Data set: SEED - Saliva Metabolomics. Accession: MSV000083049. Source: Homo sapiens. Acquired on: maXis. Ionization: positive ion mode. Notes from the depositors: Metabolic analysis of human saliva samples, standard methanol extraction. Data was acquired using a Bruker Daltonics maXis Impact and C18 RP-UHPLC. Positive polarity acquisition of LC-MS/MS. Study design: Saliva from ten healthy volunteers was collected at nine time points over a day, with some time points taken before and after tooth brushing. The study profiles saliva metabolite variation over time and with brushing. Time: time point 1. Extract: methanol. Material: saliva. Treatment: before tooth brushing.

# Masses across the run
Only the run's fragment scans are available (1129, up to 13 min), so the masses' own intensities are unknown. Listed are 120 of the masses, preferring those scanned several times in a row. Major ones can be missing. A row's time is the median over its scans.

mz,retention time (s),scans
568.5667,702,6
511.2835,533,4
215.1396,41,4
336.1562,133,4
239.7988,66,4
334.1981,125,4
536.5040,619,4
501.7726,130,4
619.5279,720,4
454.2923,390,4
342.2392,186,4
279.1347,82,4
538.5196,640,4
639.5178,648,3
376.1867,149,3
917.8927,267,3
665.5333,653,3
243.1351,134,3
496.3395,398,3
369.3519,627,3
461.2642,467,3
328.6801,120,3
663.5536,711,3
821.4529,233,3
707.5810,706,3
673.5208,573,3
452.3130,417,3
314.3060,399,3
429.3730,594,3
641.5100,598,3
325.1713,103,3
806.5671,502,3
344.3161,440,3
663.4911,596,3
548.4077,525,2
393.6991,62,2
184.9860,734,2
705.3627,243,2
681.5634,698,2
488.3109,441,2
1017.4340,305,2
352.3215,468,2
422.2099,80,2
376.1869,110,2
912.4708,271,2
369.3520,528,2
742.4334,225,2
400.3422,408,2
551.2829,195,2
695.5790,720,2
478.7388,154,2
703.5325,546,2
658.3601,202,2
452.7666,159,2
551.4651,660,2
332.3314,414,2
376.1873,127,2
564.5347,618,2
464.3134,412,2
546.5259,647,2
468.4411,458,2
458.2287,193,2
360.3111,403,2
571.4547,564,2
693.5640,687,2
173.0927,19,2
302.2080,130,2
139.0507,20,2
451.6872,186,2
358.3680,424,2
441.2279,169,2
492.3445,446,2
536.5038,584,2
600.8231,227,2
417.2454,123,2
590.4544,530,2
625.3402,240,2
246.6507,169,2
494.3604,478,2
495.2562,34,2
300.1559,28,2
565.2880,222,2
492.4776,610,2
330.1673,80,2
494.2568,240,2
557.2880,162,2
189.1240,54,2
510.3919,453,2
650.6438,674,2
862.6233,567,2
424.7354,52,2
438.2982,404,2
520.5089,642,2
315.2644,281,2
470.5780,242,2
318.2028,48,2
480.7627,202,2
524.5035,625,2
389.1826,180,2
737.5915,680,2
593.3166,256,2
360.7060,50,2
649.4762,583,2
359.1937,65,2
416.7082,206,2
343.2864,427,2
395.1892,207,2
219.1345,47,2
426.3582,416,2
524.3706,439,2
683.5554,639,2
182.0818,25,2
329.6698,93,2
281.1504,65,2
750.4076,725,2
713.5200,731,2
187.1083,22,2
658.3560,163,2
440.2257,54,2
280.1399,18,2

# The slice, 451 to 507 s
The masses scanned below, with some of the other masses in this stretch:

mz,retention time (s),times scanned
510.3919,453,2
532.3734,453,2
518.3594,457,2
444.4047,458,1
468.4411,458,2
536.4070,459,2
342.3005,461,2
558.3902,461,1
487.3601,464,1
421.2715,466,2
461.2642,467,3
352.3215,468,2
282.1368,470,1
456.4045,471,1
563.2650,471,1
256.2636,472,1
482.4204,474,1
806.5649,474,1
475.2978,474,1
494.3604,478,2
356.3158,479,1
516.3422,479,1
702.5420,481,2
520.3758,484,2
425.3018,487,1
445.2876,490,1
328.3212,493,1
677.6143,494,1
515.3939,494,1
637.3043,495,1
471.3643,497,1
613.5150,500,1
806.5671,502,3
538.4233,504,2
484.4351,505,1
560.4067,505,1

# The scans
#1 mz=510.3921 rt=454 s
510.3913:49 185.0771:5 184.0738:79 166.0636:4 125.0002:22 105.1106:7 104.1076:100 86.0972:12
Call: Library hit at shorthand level: LPC O-18:0 | C26H56NO6P | [M+H]+. The spectrum gives chain length, not branching or attachment site.
Annotated peaks:
m/z 86.0972 C5H12N+
m/z 104.1076 C5H14NO+
m/z 125.0002 C2H6O4P+
m/z 166.0636 C5H13NO3P+
m/z 184.0738 C5H15NO4P+
m/z 510.3913 C26H57NO6P+ precursor

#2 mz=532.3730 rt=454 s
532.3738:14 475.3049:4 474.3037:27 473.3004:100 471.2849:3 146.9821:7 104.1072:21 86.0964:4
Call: Comes out with scan 1, and the two masses fit one molecule, C26H56NO6P, as [M+H]+ there and [M+Na]+ here. LPC O-18:0, C26H56NO6P, [M+Na]+ (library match).
Annotated peaks:
m/z 86.0964 C5H12N+
m/z 104.1072 C5H14NO+
m/z 146.9821 C2H5NaO4P+
m/z 473.3004 C23H47NaO6P+ (loss of C3H9N)
m/z 532.3738 C26H56NNaO6P+ precursor

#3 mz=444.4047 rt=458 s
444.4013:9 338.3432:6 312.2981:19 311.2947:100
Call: Tentative composition C26H54NO4+. (p = 0.68).
Annotated peaks:
m/z 311.2947 C20H39O2+
m/z 338.3432 C22H44NO+
m/z 444.4013 C26H54NO4+ precursor
Candidates for C26H54NO4 [M]+, with the chance of each:
CCCCCCCCCCCCCCCCCC(=O)OCC[N+](C)(C)CCOCCO (in silico) (0.11)
not listed (0.89)

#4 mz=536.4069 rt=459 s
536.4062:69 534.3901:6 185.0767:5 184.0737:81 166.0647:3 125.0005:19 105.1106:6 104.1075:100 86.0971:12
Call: A weak lead: LPC O-20:1, C28H58NO6P, [M+H]+. (p = 0.56).
Annotated peaks:
m/z 86.0971 C5H12N+
m/z 104.1075 C5H14NO+
m/z 125.0005 C2H6O4P+
m/z 184.0737 C5H15NO4P+
m/z 536.4062 C28H59NO6P+ precursor

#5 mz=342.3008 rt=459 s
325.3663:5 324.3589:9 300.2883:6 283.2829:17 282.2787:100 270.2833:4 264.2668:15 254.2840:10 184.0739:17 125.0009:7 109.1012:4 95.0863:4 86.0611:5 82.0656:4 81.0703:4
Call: Composition C20H40NO3+; not identified further. (p = 1.00).
Annotated peaks:
m/z 81.0703 C6H9+
m/z 82.0656 C5H8N+
m/z 86.0611 C4H8NO+
m/z 254.2840 C17H36N+ (loss of C3H4O3)
m/z 282.2787 C18H36NO+ (loss of C2H4O2)
Candidates, with the chance of each:
CCCCCCCCCCCCCCCC(=O)C(CO)NC(C)=O as [M+H]+ (in silico) (0.16)
[(2S,3S,4R)-2-amino-3,4-dihydroxyoctadecyl] acetate, CCCCCCCCCCCCCCC(O)C(O)C(N)COC(C)=O as [M+H-H2O]+ (0.04)
not listed (0.80)

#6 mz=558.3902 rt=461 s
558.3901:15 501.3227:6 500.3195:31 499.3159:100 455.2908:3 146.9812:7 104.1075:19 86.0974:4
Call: Appears at about the same time as scan 4, and the two masses fit one molecule, C28H58NO6P, as [M+H]+ there and [M+Na]+ here. That would make the ion C28H58NNaO6P+.
Annotated peaks:
m/z 86.0974 C5H12N+
m/z 104.1075 C5H14NO+
m/z 146.9812 C2H5NaO4P+
m/z 499.3159 C25H49NaO6P+ (loss of C3H9N)
m/z 558.3901 C28H58NNaO6P+ precursor

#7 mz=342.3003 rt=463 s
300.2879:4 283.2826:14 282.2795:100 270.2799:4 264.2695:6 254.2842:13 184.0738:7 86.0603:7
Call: Composition C20H40NO3+; not identified further. (p = 1.00).
Annotated peaks:
m/z 86.0603 C4H8NO+
m/z 254.2842 C17H36N+ (loss of C3H4O3)
m/z 264.2695 C18H34N+ (loss of C2H6O3)
m/z 282.2795 C18H36NO+ (loss of C2H4O2)
Candidates, with the chance of each:
CCCCCCCCCCCCCCCC(=O)C(CO)NC(C)=O as [M+H]+ (in silico) (0.16)
[(2S,3S,4R)-2-amino-3,4-dihydroxyoctadecyl] acetate, CCCCCCCCCCCCCCC(O)C(O)C(N)COC(C)=O as [M+H-H2O]+ (0.04)
not listed (0.80)

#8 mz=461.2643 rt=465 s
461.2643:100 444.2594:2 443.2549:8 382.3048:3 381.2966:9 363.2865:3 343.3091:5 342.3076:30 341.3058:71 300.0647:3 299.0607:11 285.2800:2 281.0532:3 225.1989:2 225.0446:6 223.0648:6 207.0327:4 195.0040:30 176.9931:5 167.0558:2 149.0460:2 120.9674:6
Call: Composition C21H43NaO7P+; not identified further.

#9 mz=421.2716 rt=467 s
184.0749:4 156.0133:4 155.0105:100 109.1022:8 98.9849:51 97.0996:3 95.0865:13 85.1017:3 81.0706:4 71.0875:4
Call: Tentative composition C21H42O6P+. (p = 0.74).
Annotated peaks:
m/z 95.0865 C7H11+
m/z 98.9849 H4O4P+
m/z 109.1022 C8H13+
m/z 155.0105 C3H8O5P+
Candidates for C21H41O6P [M+H]+, with the chance of each:
CPA(18:0/0:0), CCCCCCCCCCCCCCCCCC(=O)OCC1COP(=O)(O)O1 (0.23)
not listed (0.77)

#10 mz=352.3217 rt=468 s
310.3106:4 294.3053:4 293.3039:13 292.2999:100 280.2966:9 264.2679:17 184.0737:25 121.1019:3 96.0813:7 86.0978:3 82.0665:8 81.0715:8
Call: A weak lead: Cer 22:1;O2, C22H43NO3, [M+H-H2O]+. (p = 0.66).
Annotated peaks:
m/z 96.0813 C6H10N+
m/z 264.2679 C18H34N+ (loss of C4H8O2)
m/z 292.2999 C20H38N+ (loss of C2H4O2)
m/z 310.3106 C20H40NO+ (loss of C2H2O)

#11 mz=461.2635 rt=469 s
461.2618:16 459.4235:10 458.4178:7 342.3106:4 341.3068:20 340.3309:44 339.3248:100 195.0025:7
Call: Tentative composition C21H43NaO7P+. Much of the strong signal is not assigned to this ion.

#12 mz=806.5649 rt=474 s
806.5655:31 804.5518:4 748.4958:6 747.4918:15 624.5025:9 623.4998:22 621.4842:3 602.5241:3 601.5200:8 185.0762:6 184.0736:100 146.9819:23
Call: C46H81NO8P+; most likely C46H80NO8P as [M+H]+. No structure assigned. (p = 0.91). Class: Glycerophospholipids.
Annotated peaks:
m/z 184.0736 C5H15NO4P+
m/z 601.5200 C39H69O4+
m/z 806.5655 C46H81NO8P+ precursor

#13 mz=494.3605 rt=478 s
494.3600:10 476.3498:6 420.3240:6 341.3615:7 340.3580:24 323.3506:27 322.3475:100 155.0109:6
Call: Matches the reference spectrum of LPE O-20:1: C25H52NO6P, ion [M+H]+. The chain is known only by its carbons and double bonds.
Annotated peaks:
m/z 155.0109 C3H8O5P+
m/z 322.3475 C22H44N+
m/z 340.3580 C22H46NO+
m/z 420.3240 C22H47NO4P+ (loss of C3H6O2)
m/z 476.3498 C25H51NO5P+ (loss of H2O)
m/z 494.3600 C25H53NO6P+ precursor

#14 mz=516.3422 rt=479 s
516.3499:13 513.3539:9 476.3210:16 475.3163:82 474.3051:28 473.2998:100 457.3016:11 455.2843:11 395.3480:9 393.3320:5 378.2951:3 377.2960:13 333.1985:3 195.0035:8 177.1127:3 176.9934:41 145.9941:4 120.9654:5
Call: Appears at about the same time as scan 13, and together they fit one molecule, C25H52NO6P, as [M+H]+ there and [M+Na]+ here. A weak lead: LPE O-20:1, C25H52NO6P, [M+Na]+. (p = 0.68).
Annotated peaks:
m/z 176.9934 C3H7NaO5P+
m/z 195.0035 C3H9NaO6P+
m/z 473.2998 C23H47NaO6P+ (loss of C2H5N)
m/z 475.3163 C23H49NaO6P+ (loss of C2H3N)
m/z 516.3499 C25H52NNaO6P+ precursor

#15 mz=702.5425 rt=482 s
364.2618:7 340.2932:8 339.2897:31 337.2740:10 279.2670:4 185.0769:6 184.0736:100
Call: Composition C39H77NO7P+; not identified further. (p = 0.96). Class: Glycerophospholipids.
Annotated peaks:
m/z 184.0736 C5H15NO4P+
m/z 337.2740 C21H37O3+
m/z 339.2897 C21H39O3+
m/z 364.2618 C18H39NO4P+

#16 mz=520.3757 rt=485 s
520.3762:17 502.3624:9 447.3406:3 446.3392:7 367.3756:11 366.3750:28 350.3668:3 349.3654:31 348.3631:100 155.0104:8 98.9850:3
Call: Probably LPE O-22:2, C27H54NO6P, as [M+H]+. (p = 0.89).
Annotated peaks:
m/z 155.0104 C3H8O5P+
m/z 348.3631 C24H46N+
m/z 366.3750 C24H48NO+
m/z 446.3392 C24H49NO4P+ (loss of C3H6O2)
m/z 520.3762 C27H55NO6P+ precursor

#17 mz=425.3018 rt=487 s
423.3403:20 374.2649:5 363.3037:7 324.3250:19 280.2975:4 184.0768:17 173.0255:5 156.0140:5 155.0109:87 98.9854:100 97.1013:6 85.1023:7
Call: C21H46O6P+; most likely C21H45O6P as [M+H]+. No structure assigned. (p = 0.74).
Annotated peaks:
m/z 85.1023 C6H13+
m/z 97.1013 C7H13+
m/z 98.9854 H4O4P+
m/z 155.0109 C3H8O5P+
m/z 363.3037 C20H44O3P+ (loss of CH2O3)
Candidates for C21H45O6P [M+H]+, with the chance of each:
2,3-dihydroxypropyl octadecyl hydrogen phosphate, CCCCCCCCCCCCCCCCCCOP(=O)(O)OCC(O)CO (0.28)
2,3-dihydroxypropyl 16-methylheptadecyl hydrogen phosphate, CC(C)CCCCCCCCCCCCCCCOP(=O)(O)OCC(O)CO (0.15)
(2-ethoxy-1-hexadecoxypropyl) dihydrogen phosphate, CCCCCCCCCCCCCCCCOC(OP(=O)(O)O)C(C)OCC (0.08)
not listed (0.49)

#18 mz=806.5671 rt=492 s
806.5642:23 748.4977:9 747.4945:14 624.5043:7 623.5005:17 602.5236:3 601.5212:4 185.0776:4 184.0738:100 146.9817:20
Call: C46H81NO8P+; most likely C46H80NO8P as [M+H]+. No structure assigned. (p = 0.94).
Annotated peaks:
m/z 184.0738 C5H15NO4P+
m/z 601.5212 C39H69O4+
m/z 623.5005 C34H72O7P+
m/z 747.4945 C43H72O8P+ (loss of C3H9N)
m/z 806.5642 C46H81NO8P+ precursor

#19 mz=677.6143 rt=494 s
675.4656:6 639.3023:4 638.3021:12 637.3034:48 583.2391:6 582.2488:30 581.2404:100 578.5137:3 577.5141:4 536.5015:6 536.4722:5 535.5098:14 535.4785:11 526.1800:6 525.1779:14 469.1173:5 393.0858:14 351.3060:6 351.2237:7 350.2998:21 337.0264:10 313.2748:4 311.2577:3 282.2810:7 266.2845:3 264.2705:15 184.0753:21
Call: Composition C40H82N2NaO4+; not identified further. This ion alone may not settle the call. Much of the strong signal is not assigned to this ion.

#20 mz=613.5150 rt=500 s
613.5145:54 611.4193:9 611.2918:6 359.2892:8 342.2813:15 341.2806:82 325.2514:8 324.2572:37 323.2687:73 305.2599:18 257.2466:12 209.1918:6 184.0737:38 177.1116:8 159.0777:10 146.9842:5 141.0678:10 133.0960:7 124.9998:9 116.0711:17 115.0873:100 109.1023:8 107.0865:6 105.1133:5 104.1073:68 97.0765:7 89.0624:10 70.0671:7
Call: By mass alone: 116.0711 C5H10NO2+, 115.0873 C5H11N2O+, 109.1023 C8H13+, 107.0865 C8H11+, 104.1073 C5H14NO+, 97.0765 C5H9N2+. Formula: undetermined. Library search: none.

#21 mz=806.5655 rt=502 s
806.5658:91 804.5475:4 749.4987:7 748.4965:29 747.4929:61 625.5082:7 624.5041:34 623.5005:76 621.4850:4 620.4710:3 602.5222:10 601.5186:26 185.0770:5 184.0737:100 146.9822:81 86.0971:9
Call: Tentative composition C44H82NNaO8P+. (p = 0.74). Class: Glycerophospholipids.
Annotated peaks:
m/z 86.0971 C5H12N+
m/z 146.9822 C2H5NaO4P+
m/z 747.4929 C41H73NaO8P+ (loss of C3H9N)
m/z 806.5658 C44H82NNaO8P+ precursor

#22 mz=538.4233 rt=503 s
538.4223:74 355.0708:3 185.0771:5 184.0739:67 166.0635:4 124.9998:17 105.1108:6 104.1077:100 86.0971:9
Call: A weak lead: LPC O-20:0, C28H60NO6P, [M+H]+. (p = 0.68).
Annotated peaks:
m/z 86.0971 C5H12N+
m/z 104.1077 C5H14NO+
m/z 124.9998 C2H6O4P+
m/z 184.0739 C5H15NO4P+
m/z 538.4223 C28H61NO6P+ precursor

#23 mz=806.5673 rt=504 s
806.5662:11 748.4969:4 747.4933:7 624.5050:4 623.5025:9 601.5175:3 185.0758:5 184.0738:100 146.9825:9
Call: C46H81NO8P+; most likely C46H80NO8P as [M+H]+. No structure assigned. (p = 0.90).
Annotated peaks:
m/z 184.0738 C5H15NO4P+
m/z 806.5662 C46H81NO8P+ precursor

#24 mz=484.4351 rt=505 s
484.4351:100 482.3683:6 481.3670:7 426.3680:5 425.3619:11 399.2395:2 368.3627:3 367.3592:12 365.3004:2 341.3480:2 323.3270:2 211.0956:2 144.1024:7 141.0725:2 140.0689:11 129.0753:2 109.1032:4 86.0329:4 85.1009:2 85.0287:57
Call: Lipid: CAR 22:0 (C29H57NO4, [M+H]+).
Annotated peaks:
m/z 85.0287 C4H5O2+
m/z 144.1024 C7H14NO2+
m/z 367.3592 C24H47O2+
m/z 425.3619 C26H49O4+ (loss of C3H9N)
m/z 484.4351 C29H58NO4+ precursor

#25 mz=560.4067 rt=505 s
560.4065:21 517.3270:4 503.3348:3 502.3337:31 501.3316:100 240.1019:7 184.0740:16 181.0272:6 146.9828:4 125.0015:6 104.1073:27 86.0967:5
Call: Appears at about the same time as scan 22, and together they fit one molecule, C28H60NO6P, as [M+H]+ there and [M+Na]+ here. Probably LPC O-20:0, C28H60NO6P, as [M+Na]+. (p = 0.77).
Annotated peaks:
m/z 86.0967 C5H12N+
m/z 104.1073 C5H14NO+
m/z 146.9828 C2H5NaO4P+
m/z 501.3316 C25H51NaO6P+ (loss of C3H9N)
m/z 560.4065 C28H60NNaO6P+ precursor

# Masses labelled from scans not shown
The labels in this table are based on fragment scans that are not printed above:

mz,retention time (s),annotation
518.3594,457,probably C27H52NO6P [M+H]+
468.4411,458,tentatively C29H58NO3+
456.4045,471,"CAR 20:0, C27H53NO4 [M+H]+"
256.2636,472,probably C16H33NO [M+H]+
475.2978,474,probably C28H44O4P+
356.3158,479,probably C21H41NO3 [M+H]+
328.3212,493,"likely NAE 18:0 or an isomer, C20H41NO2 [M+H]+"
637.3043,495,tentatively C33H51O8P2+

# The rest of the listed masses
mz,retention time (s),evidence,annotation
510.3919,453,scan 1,"putatively LPC O-18:0, C26H56NO6P [M+H]+"
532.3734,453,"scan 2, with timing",probably [M+Na]+ of the molecule that gives 510.3919 (putatively LPC O-18:0)
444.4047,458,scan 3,tentatively C26H54NO4+
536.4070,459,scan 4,"tentatively LPC O-20:1, C28H58NO6P [M+H]+"
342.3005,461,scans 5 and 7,C20H40NO3+
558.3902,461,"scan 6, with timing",probably [M+Na]+ of the molecule that gives 536.4070 (tentatively LPC O-20:1)
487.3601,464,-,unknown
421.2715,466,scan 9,tentatively C21H42O6P+
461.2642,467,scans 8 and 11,probably C21H43NaO7P+
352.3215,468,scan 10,"tentatively Cer 22:1;O2, C22H43NO3 [M+H-H2O]+"
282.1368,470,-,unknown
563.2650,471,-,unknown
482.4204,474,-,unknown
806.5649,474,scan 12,probably C46H80NO8P [M+H]+
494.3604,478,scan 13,"putatively LPE O-20:1, C25H52NO6P [M+H]+"
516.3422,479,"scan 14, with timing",probably [M+Na]+ of the molecule that gives 494.3604 (putatively LPE O-20:1)
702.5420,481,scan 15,C39H77NO7P+
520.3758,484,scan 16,"likely LPE O-22:2, C27H54NO6P [M+H]+"
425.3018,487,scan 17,probably C21H45O6P [M+H]+
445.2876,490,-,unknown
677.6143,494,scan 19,probably C40H82N2NaO4+ (the spectrum may be mixed)
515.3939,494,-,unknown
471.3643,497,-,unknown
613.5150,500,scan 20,unknown
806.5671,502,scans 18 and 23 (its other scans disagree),probably C46H80NO8P [M+H]+
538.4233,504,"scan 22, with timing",probably [M+H]+ of the molecule that gives 560.4067 (likely LPC O-20:0)
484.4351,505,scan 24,"CAR 22:0, C29H57NO4 [M+H]+"
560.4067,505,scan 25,"likely LPC O-20:0, C28H60NO6P [M+Na]+"

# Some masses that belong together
- At 453 s, 2 masses probably come from one molecule, putatively LPC O-18:0 (C26H56NO6P): 510.3919 [M+H]+ and 532.3734 [M+Na]+.
- At 459 s, 2 masses probably come from one molecule, tentatively LPC O-20:1 (C28H58NO6P): 536.4070 [M+H]+ and 558.3902 [M+Na]+.
- At 478 s, 2 masses probably come from one molecule, putatively LPE O-20:1 (C25H52NO6P): 494.3604 [M+H]+ and 516.3422 [M+Na]+.
- At 505 s, 2 masses probably come from one molecule, likely LPC O-20:0 (C28H60NO6P): 560.4067 [M+Na]+ and 538.4233 [M+H]+.